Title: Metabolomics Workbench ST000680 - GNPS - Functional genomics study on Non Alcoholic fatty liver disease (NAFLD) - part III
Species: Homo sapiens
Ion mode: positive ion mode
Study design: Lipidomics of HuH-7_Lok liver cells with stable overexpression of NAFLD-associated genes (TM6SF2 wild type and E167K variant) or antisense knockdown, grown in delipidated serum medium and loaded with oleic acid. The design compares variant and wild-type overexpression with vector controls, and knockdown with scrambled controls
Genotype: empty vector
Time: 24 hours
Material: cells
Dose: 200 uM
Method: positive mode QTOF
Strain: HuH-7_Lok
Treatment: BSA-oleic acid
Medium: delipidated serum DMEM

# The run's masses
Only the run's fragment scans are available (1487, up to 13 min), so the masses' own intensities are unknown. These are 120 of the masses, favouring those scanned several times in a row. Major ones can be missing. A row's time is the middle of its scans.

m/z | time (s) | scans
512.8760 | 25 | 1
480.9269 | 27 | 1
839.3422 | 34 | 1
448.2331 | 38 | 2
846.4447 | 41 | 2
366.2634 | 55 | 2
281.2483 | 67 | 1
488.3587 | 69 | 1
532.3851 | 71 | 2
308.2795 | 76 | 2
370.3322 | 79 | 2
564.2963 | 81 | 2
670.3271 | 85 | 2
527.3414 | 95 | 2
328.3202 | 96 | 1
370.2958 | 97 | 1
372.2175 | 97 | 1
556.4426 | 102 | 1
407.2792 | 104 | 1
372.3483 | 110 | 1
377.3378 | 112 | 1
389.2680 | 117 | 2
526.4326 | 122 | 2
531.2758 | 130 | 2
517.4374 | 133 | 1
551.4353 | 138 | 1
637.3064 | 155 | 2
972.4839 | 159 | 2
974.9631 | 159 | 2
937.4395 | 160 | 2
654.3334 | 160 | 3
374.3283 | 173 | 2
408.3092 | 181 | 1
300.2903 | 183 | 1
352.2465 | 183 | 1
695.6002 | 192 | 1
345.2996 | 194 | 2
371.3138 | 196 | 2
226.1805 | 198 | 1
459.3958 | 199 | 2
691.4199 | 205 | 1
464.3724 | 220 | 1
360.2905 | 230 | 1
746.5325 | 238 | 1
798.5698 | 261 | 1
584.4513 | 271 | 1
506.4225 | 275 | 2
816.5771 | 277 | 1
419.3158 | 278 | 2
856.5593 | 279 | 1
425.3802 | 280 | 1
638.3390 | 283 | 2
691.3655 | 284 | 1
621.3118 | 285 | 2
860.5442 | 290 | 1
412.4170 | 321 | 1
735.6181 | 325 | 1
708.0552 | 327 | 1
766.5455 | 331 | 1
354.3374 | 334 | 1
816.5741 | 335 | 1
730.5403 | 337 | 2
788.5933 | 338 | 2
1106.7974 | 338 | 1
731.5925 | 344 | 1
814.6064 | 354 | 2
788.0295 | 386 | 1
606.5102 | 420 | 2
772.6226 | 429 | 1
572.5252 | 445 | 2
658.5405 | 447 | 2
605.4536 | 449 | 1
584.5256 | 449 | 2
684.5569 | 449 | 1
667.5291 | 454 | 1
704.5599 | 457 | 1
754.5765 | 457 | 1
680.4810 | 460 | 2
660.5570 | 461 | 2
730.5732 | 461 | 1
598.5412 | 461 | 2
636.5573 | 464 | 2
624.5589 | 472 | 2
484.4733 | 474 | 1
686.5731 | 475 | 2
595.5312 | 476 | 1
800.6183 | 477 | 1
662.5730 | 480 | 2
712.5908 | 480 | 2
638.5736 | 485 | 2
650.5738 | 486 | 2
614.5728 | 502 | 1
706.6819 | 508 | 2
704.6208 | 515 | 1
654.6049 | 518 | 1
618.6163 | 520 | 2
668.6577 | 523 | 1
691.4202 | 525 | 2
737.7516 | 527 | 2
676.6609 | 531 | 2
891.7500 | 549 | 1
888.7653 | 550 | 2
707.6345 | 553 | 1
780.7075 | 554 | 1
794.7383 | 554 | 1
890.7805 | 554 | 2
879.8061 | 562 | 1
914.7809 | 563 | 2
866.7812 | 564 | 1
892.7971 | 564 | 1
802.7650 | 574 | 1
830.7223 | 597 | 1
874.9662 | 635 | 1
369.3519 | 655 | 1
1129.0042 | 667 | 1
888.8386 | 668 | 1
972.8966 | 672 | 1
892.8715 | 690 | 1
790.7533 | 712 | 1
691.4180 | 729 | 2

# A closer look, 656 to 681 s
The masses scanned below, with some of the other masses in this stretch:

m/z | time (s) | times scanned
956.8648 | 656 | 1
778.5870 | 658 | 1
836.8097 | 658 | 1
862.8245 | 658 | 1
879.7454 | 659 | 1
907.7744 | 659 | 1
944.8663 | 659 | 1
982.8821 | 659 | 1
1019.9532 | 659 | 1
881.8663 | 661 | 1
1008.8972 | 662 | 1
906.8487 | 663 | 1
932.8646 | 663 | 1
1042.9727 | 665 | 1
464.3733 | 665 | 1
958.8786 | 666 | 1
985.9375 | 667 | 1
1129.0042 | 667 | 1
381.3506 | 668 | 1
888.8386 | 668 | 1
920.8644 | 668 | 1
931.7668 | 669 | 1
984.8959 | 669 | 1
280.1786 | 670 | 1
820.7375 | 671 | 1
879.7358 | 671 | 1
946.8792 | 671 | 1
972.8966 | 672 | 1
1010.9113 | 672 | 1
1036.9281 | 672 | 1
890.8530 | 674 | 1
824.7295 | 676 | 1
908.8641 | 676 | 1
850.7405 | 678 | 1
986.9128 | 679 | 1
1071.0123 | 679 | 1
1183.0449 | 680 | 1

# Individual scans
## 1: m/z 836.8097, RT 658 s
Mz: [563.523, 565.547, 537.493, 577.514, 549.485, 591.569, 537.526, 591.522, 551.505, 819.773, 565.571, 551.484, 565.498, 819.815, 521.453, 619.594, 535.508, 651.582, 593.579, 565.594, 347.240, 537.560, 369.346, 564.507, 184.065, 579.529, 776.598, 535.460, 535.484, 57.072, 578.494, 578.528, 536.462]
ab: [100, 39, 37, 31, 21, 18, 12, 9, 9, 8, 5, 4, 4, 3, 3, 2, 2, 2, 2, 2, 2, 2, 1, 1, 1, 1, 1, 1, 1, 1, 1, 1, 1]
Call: The ion is C53H106NO5+. This scan alone may not settle the call.

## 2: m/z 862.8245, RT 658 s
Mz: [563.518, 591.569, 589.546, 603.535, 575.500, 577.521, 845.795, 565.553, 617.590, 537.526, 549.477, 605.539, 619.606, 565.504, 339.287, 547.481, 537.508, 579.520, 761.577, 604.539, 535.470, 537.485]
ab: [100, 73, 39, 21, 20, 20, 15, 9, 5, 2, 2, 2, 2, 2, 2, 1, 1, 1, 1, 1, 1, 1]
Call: The ion is C55H108NO5+. Likely class: Glycerolipids.
Fragment ions:
  565.553 C37H73O3+
  577.521 C37H69O4+
  589.546 C38H71NO3+•
  591.569 C39H75O3+
  617.590 C41H77O3+
  845.795 C55H105O5+ (loss of NH3)

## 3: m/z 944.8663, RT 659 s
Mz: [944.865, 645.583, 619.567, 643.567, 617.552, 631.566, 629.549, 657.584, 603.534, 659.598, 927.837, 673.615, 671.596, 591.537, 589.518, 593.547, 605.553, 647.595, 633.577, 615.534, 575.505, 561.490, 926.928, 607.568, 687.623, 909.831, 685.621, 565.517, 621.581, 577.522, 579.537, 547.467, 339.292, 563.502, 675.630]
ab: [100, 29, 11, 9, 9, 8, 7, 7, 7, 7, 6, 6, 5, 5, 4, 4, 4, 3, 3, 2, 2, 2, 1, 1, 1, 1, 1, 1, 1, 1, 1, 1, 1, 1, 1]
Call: [M+NH4]+ of TG 57:3, C60H110O6 (rule-based lipid annotation).
Fragment ions:
  561.490 C36H65O4+
  575.505 C37H67O4+
  589.518 C38H69O4+
  591.537 C38H71O4+
  593.547 C38H73O4+
  603.534 C39H71O4+
  605.553 C39H73O4+
  615.534 C40H71O4+
  617.552 C40H73O4+
  619.567 C40H75O4+
  629.549 C41H73O4+
  631.566 C41H75O4+
  643.567 C42H75O4+
  645.583 C42H77O4+
  647.595 C42H79O4+
  657.584 C43H77O4+
  659.598 C43H79O4+
  671.596 C44H79O4+
  673.615 C44H81O4+
  927.837 C60H111O6+ (loss of NH3)
  944.865 C60H114NO6+ precursor

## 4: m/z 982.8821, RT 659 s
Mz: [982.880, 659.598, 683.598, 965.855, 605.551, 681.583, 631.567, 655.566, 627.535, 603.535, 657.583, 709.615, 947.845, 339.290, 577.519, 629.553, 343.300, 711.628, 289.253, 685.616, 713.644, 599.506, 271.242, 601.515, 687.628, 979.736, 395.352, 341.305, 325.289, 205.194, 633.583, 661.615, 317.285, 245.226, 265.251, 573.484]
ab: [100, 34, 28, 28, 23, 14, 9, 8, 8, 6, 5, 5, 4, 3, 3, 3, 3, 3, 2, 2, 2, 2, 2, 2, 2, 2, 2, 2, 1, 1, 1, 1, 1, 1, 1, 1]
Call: triacylglycerol; TG 60:5; C63H112O6; [M+NH4]+. Sum composition; the individual chains are not resolved.
Fragment ions:
  271.242 C20H31+
  289.253 C20H33O+
  325.289 C24H37+
  339.290 C21H39O3+
  341.305 C21H41O3+
  343.300 C24H39O+
  395.352 C25H47O3+
  577.519 C37H69O4+
  599.506 C39H67O4+
  601.515 C39H69O4+
  603.535 C39H71O4+
  605.551 C39H73O4+
  627.535 C41H71O4+
  629.553 C41H73O4+
  631.567 C41H75O4+
  655.566 C43H75O4+
  657.583 C43H77O4+
  659.598 C43H79O4+
  681.583 C45H77O4+
  683.598 C45H79O4+
  685.616 C45H81O4+
  687.628 C45H83O4+
  709.615 C47H81O4+
  711.628 C47H83O4+
  713.644 C47H85O4+
  947.845 C63H111O5+ (loss of H2O + NH3)
  965.855 C63H113O6+ (loss of NH3)
  982.880 C63H116NO6+ precursor

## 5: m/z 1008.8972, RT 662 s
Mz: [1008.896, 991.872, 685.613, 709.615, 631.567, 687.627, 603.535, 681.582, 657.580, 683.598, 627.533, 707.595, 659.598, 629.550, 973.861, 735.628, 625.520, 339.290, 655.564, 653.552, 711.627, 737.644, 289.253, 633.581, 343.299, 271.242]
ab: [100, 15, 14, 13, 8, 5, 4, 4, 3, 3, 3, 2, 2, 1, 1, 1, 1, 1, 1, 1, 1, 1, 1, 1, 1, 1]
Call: Level 3: TG 62:6 | C65H114O6 | [M+NH4]+. Only the total of carbons and double bonds is known.
Fragment ions:
  271.242 C20H31+
  289.253 C20H33O+
  339.290 C21H39O3+
  343.299 C24H39O+
  603.535 C39H71O4+
  625.520 C41H69O4+
  627.533 C41H71O4+
  629.550 C41H73O4+
  631.567 C41H75O4+
  633.581 C41H77O4+
  653.552 C43H73O4+
  655.564 C43H75O4+
  657.580 C43H77O4+
  659.598 C43H79O4+
  681.582 C45H77O4+
  683.598 C45H79O4+
  685.613 C45H81O4+
  687.627 C45H83O4+
  707.595 C47H79O4+
  709.615 C47H81O4+
  711.627 C47H83O4+
  735.628 C49H83O4+
  737.644 C49H85O4+
  973.861 C65H113O5+ (loss of H2O + NH3)
  991.872 C65H115O6+ (loss of NH3)
  1008.896 C65H118NO6+ precursor

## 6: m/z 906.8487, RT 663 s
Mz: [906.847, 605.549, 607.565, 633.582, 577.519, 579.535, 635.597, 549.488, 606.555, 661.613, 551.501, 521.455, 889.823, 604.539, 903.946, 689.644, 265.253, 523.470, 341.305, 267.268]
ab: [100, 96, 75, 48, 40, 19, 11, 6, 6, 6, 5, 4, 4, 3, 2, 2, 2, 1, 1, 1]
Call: Level 3: TG 54:1 | C57H108O6 | [M+NH4]+.
Fragment ions:
  521.455 C33H61O4+
  549.488 C35H65O4+
  551.501 C35H67O4+
  577.519 C37H69O4+
  579.535 C37H71O4+
  605.549 C39H73O4+
  607.565 C39H75O4+
  633.582 C41H77O4+
  635.597 C41H79O4+
  661.613 C43H81O4+
  906.847 C57H112NO6+ precursor

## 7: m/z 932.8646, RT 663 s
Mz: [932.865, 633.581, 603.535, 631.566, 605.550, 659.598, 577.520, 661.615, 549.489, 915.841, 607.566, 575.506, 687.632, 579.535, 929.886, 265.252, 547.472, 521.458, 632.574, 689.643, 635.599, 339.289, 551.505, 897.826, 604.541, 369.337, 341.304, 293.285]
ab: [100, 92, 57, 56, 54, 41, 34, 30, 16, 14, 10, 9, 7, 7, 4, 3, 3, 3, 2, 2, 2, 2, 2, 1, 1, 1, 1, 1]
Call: Lipid: TG 56:2 (C59H110O6, [M+NH4]+). Only the total of carbons and double bonds is known.
Fragment ions:
  549.489 C35H65O4+
  575.506 C37H67O4+
  577.520 C37H69O4+
  579.535 C37H71O4+
  603.535 C39H71O4+
  605.550 C39H73O4+
  607.566 C39H75O4+
  631.566 C41H75O4+
  633.581 C41H77O4+
  659.598 C43H79O4+
  661.615 C43H81O4+
  687.632 C45H83O4+
  915.841 C59H111O6+ (loss of NH3)
  932.865 C59H114NO6+ precursor

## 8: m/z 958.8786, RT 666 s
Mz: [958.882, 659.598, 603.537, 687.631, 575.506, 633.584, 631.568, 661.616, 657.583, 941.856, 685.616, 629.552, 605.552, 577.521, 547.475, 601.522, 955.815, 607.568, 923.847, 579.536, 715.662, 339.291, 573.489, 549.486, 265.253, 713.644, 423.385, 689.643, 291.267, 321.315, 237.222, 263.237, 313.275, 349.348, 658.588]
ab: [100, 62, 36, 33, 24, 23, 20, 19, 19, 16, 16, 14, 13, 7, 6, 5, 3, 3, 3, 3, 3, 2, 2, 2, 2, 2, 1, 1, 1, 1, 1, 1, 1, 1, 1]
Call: Level 3: TG 58:3 | C61H112O6 | [M+NH4]+.
Fragment ions:
  547.475 C35H63O4+
  575.506 C37H67O4+
  577.521 C37H69O4+
  579.536 C37H71O4+
  601.522 C39H69O4+
  603.537 C39H71O4+
  605.552 C39H73O4+
  607.568 C39H75O4+
  629.552 C41H73O4+
  631.568 C41H75O4+
  633.584 C41H77O4+
  657.583 C43H77O4+
  659.598 C43H79O4+
  661.616 C43H81O4+
  685.616 C45H81O4+
  687.631 C45H83O4+
  715.662 C47H87O4+
  923.847 C61H111O5+ (loss of H2O + NH3)
  941.856 C61H113O6+ (loss of NH3)
  958.882 C61H116NO6+ precursor

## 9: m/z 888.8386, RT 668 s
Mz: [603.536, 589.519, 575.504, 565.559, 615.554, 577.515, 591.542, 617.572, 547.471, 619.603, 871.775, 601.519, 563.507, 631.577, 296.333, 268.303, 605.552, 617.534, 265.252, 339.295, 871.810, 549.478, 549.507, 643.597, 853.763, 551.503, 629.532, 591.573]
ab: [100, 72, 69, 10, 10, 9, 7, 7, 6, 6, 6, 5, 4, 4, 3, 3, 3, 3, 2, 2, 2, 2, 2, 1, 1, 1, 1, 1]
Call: Likely formula C57H106O5 ([M+NH4]+, ion C57H110NO5+). Likely class: Glycerolipids.
Fragment ions:
  547.471 C35H63O4+
  575.504 C37H67O4+
  577.515 C37H69O4+
  589.519 C38H69O4+
  603.536 C39H71O4+
  619.603 C41H79O3+

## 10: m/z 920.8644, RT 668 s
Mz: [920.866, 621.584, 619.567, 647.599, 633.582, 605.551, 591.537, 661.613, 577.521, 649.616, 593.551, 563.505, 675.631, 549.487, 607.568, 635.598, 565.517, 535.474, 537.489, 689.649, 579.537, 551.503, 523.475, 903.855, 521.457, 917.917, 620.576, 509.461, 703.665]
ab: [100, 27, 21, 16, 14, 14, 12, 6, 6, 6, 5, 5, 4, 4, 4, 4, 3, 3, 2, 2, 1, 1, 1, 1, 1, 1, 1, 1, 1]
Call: [M+NH4]+ of TG 55:1, C58H110O6 (rule-based lipid annotation).
Fragment ions:
  535.474 C34H63O4+
  537.489 C34H65O4+
  549.487 C35H65O4+
  551.503 C35H67O4+
  563.505 C36H67O4+
  565.517 C36H69O4+
  577.521 C37H69O4+
  579.537 C37H71O4+
  591.537 C38H71O4+
  593.551 C38H73O4+
  605.551 C39H73O4+
  607.568 C39H75O4+
  619.567 C40H75O4+
  621.584 C40H77O4+
  633.582 C41H77O4+
  635.598 C41H79O4+
  647.599 C42H79O4+
  649.616 C42H81O4+
  661.613 C43H81O4+
  675.631 C44H83O4+
  920.866 C58H114NO6+ precursor

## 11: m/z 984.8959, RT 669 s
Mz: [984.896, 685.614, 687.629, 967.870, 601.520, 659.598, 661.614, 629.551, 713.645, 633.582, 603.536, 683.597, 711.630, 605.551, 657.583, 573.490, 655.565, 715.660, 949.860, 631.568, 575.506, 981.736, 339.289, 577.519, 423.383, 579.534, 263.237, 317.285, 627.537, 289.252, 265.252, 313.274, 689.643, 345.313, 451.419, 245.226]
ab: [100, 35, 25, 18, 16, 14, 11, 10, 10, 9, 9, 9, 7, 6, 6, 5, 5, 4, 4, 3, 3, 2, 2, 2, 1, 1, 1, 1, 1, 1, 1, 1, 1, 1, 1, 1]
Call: Lipid: TG 60:4 (C63H114O6, [M+NH4]+).
Fragment ions:
  339.289 C21H39O3+
  573.490 C37H65O4+
  575.506 C37H67O4+
  577.519 C37H69O4+
  601.520 C39H69O4+
  603.536 C39H71O4+
  605.551 C39H73O4+
  629.551 C41H73O4+
  631.568 C41H75O4+
  633.582 C41H77O4+
  655.565 C43H75O4+
  657.583 C43H77O4+
  659.598 C43H79O4+
  661.614 C43H81O4+
  683.597 C45H79O4+
  685.614 C45H81O4+
  687.629 C45H83O4+
  711.630 C47H83O4+
  713.645 C47H85O4+
  715.660 C47H87O4+
  949.860 C63H113O5+ (loss of H2O + NH3)
  967.870 C63H115O6+ (loss of NH3)
  984.896 C63H118NO6+ precursor

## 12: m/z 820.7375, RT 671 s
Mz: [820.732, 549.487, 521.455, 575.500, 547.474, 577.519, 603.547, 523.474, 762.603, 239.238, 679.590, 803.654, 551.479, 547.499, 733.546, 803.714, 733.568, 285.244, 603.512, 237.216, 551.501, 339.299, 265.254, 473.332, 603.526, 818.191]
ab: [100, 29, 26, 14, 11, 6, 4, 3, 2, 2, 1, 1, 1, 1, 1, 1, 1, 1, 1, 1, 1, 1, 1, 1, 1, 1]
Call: Level 3: TG 48:2 | C51H94O6 | [M+NH4]+. Only the total of carbons and double bonds is known.
Fragment ions:
  239.238 C16H31O+
  521.455 C33H61O4+
  523.474 C33H63O4+
  547.474 C35H63O4+
  549.487 C35H65O4+
  575.500 C37H67O4+
  577.519 C37H69O4+
  679.590 C42H79O6+
  820.732 C51H98NO6+ precursor

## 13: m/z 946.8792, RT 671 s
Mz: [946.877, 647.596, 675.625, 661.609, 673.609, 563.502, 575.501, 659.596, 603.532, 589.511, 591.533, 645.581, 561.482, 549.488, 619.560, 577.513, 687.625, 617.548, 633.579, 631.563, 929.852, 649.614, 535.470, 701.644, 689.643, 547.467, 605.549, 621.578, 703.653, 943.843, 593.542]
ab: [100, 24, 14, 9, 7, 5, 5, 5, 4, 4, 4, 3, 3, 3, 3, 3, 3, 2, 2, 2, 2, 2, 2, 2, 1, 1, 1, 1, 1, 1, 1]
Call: [M+NH4]+ of TG 57:2, C60H112O6 (rule-based lipid annotation). Sum composition; the individual chains are not resolved.
Fragment ions:
  535.470 C34H63O4+
  549.488 C35H65O4+
  563.502 C36H67O4+
  575.501 C37H67O4+
  591.533 C38H71O4+
  603.532 C39H71O4+
  605.549 C39H73O4+
  617.548 C40H73O4+
  621.578 C40H77O4+
  631.563 C41H75O4+
  633.579 C41H77O4+
  645.581 C42H77O4+
  647.596 C42H79O4+
  649.614 C42H81O4+
  659.596 C43H79O4+
  661.609 C43H81O4+
  673.609 C44H81O4+
  675.625 C44H83O4+
  687.625 C45H83O4+
  689.643 C45H85O4+
  701.644 C46H85O4+
  929.852 C60H113O6+ (loss of NH3)
  946.877 C60H116NO6+ precursor

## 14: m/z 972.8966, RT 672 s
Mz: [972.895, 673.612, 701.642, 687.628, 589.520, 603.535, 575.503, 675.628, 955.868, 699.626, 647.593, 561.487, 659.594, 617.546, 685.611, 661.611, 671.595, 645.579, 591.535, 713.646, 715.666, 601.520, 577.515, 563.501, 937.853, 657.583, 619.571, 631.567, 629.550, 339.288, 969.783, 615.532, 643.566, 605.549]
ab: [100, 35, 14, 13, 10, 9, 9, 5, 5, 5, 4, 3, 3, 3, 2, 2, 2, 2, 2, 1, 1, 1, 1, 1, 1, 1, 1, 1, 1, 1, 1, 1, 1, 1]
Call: Lipid: TG 59:3 (C62H114O6, [M+NH4]+).
Fragment ions:
  561.487 C36H65O4+
  575.503 C37H67O4+
  589.520 C38H69O4+
  591.535 C38H71O4+
  603.535 C39H71O4+
  645.579 C42H77O4+
  659.594 C43H79O4+
  661.611 C43H81O4+
  671.595 C44H79O4+
  673.612 C44H81O4+
  675.628 C44H83O4+
  685.611 C45H81O4+
  687.628 C45H83O4+
  699.626 C46H83O4+
  701.642 C46H85O4+
  955.868 C62H115O6+ (loss of NH3)
  972.895 C62H118NO6+ precursor

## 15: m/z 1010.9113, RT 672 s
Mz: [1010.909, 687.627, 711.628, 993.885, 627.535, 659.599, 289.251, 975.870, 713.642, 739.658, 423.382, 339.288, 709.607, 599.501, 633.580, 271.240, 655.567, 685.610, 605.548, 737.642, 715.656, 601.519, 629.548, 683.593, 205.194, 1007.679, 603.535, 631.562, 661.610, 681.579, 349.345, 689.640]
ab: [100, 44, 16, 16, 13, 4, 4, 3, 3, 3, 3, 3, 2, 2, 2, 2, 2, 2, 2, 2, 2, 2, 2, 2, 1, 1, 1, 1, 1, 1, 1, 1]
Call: Level 3: TG 62:5 | C65H116O6 | [M+NH4]+.
Fragment ions:
  271.240 C20H31+
  289.251 C20H33O+
  339.288 C21H39O3+
  423.382 C27H51O3+
  599.501 C39H67O4+
  601.519 C39H69O4+
  605.548 C39H73O4+
  627.535 C41H71O4+
  633.580 C41H77O4+
  655.567 C43H75O4+
  659.599 C43H79O4+
  685.610 C45H81O4+
  687.627 C45H83O4+
  711.628 C47H83O4+
  713.642 C47H85O4+
  715.656 C47H87O4+
  737.642 C49H85O4+
  739.658 C49H87O4+
  975.870 C65H115O5+ (loss of H2O + NH3)
  993.885 C65H117O6+ (loss of NH3)
  1010.909 C65H120NO6+ precursor

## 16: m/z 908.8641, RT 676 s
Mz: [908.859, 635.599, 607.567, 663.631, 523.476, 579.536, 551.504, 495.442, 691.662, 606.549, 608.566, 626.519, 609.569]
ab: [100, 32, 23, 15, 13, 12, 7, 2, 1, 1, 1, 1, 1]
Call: Lipid: TG 54:0 (C57H110O6, [M+NH4]+).
Fragment ions:
  495.442 C31H59O4+
  551.504 C35H67O4+
  579.536 C37H71O4+
  607.567 C39H75O4+
  635.599 C41H79O4+
  663.631 C43H83O4+
  691.662 C45H87O4+
  908.859 C57H114NO6+ precursor

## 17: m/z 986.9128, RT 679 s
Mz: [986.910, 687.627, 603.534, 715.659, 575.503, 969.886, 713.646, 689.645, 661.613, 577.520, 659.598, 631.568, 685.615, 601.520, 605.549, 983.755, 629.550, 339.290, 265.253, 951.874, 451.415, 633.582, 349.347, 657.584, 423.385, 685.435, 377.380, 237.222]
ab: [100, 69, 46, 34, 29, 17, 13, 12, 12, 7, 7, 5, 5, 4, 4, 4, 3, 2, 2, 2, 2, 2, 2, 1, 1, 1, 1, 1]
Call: triacylglycerol; TG 60:3; C63H116O6; [M+NH4]+. Sum composition; the individual chains are not resolved.
Fragment ions:
  575.503 C37H67O4+
  577.520 C37H69O4+
  601.520 C39H69O4+
  603.534 C39H71O4+
  605.549 C39H73O4+
  629.550 C41H73O4+
  631.568 C41H75O4+
  659.598 C43H79O4+
  661.613 C43H81O4+
  685.615 C45H81O4+
  687.627 C45H83O4+
  689.645 C45H85O4+
  713.646 C47H85O4+
  715.659 C47H87O4+
  969.886 C63H117O6+ (loss of NH3)
  986.910 C63H120NO6+ precursor

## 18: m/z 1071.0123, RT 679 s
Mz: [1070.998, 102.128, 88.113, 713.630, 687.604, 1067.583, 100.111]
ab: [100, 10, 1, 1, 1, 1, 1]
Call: By mass alone: 102.128 C6H16N+, 88.113 C5H14N+. No confident formula. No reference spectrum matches.

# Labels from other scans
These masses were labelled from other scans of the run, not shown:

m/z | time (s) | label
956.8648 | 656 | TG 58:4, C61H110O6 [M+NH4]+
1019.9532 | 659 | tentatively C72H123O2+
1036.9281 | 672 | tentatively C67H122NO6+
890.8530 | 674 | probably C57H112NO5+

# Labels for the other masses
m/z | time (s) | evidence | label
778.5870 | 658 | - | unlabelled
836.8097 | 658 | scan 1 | probably C53H106NO5+
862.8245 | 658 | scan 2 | C55H108NO5+
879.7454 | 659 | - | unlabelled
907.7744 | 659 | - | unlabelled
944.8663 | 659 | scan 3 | TG 57:3, C60H110O6 [M+NH4]+
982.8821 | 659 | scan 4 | TG 60:5, C63H112O6 [M+NH4]+
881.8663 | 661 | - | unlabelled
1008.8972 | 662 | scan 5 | TG 62:6, C65H114O6 [M+NH4]+
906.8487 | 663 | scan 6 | TG 54:1, C57H108O6 [M+NH4]+
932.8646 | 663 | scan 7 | TG 56:2, C59H110O6 [M+NH4]+
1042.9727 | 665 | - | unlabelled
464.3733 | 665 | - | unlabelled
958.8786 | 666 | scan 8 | TG 58:3, C61H112O6 [M+NH4]+
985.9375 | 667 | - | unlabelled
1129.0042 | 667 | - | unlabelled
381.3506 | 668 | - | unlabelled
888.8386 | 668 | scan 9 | probably C57H106O5 [M+NH4]+
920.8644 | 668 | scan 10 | TG 55:1, C58H110O6 [M+NH4]+
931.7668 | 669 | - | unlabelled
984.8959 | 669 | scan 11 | TG 60:4, C63H114O6 [M+NH4]+
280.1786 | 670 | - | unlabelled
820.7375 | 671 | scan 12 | TG 48:2, C51H94O6 [M+NH4]+
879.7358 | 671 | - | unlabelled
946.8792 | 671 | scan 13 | TG 57:2, C60H112O6 [M+NH4]+
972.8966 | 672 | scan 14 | TG 59:3, C62H114O6 [M+NH4]+
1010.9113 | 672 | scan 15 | TG 62:5, C65H116O6 [M+NH4]+
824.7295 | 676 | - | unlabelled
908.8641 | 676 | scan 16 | TG 54:0, C57H110O6 [M+NH4]+
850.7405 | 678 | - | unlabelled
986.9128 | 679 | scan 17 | TG 60:3, C63H116O6 [M+NH4]+
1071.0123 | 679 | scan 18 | unlabelled
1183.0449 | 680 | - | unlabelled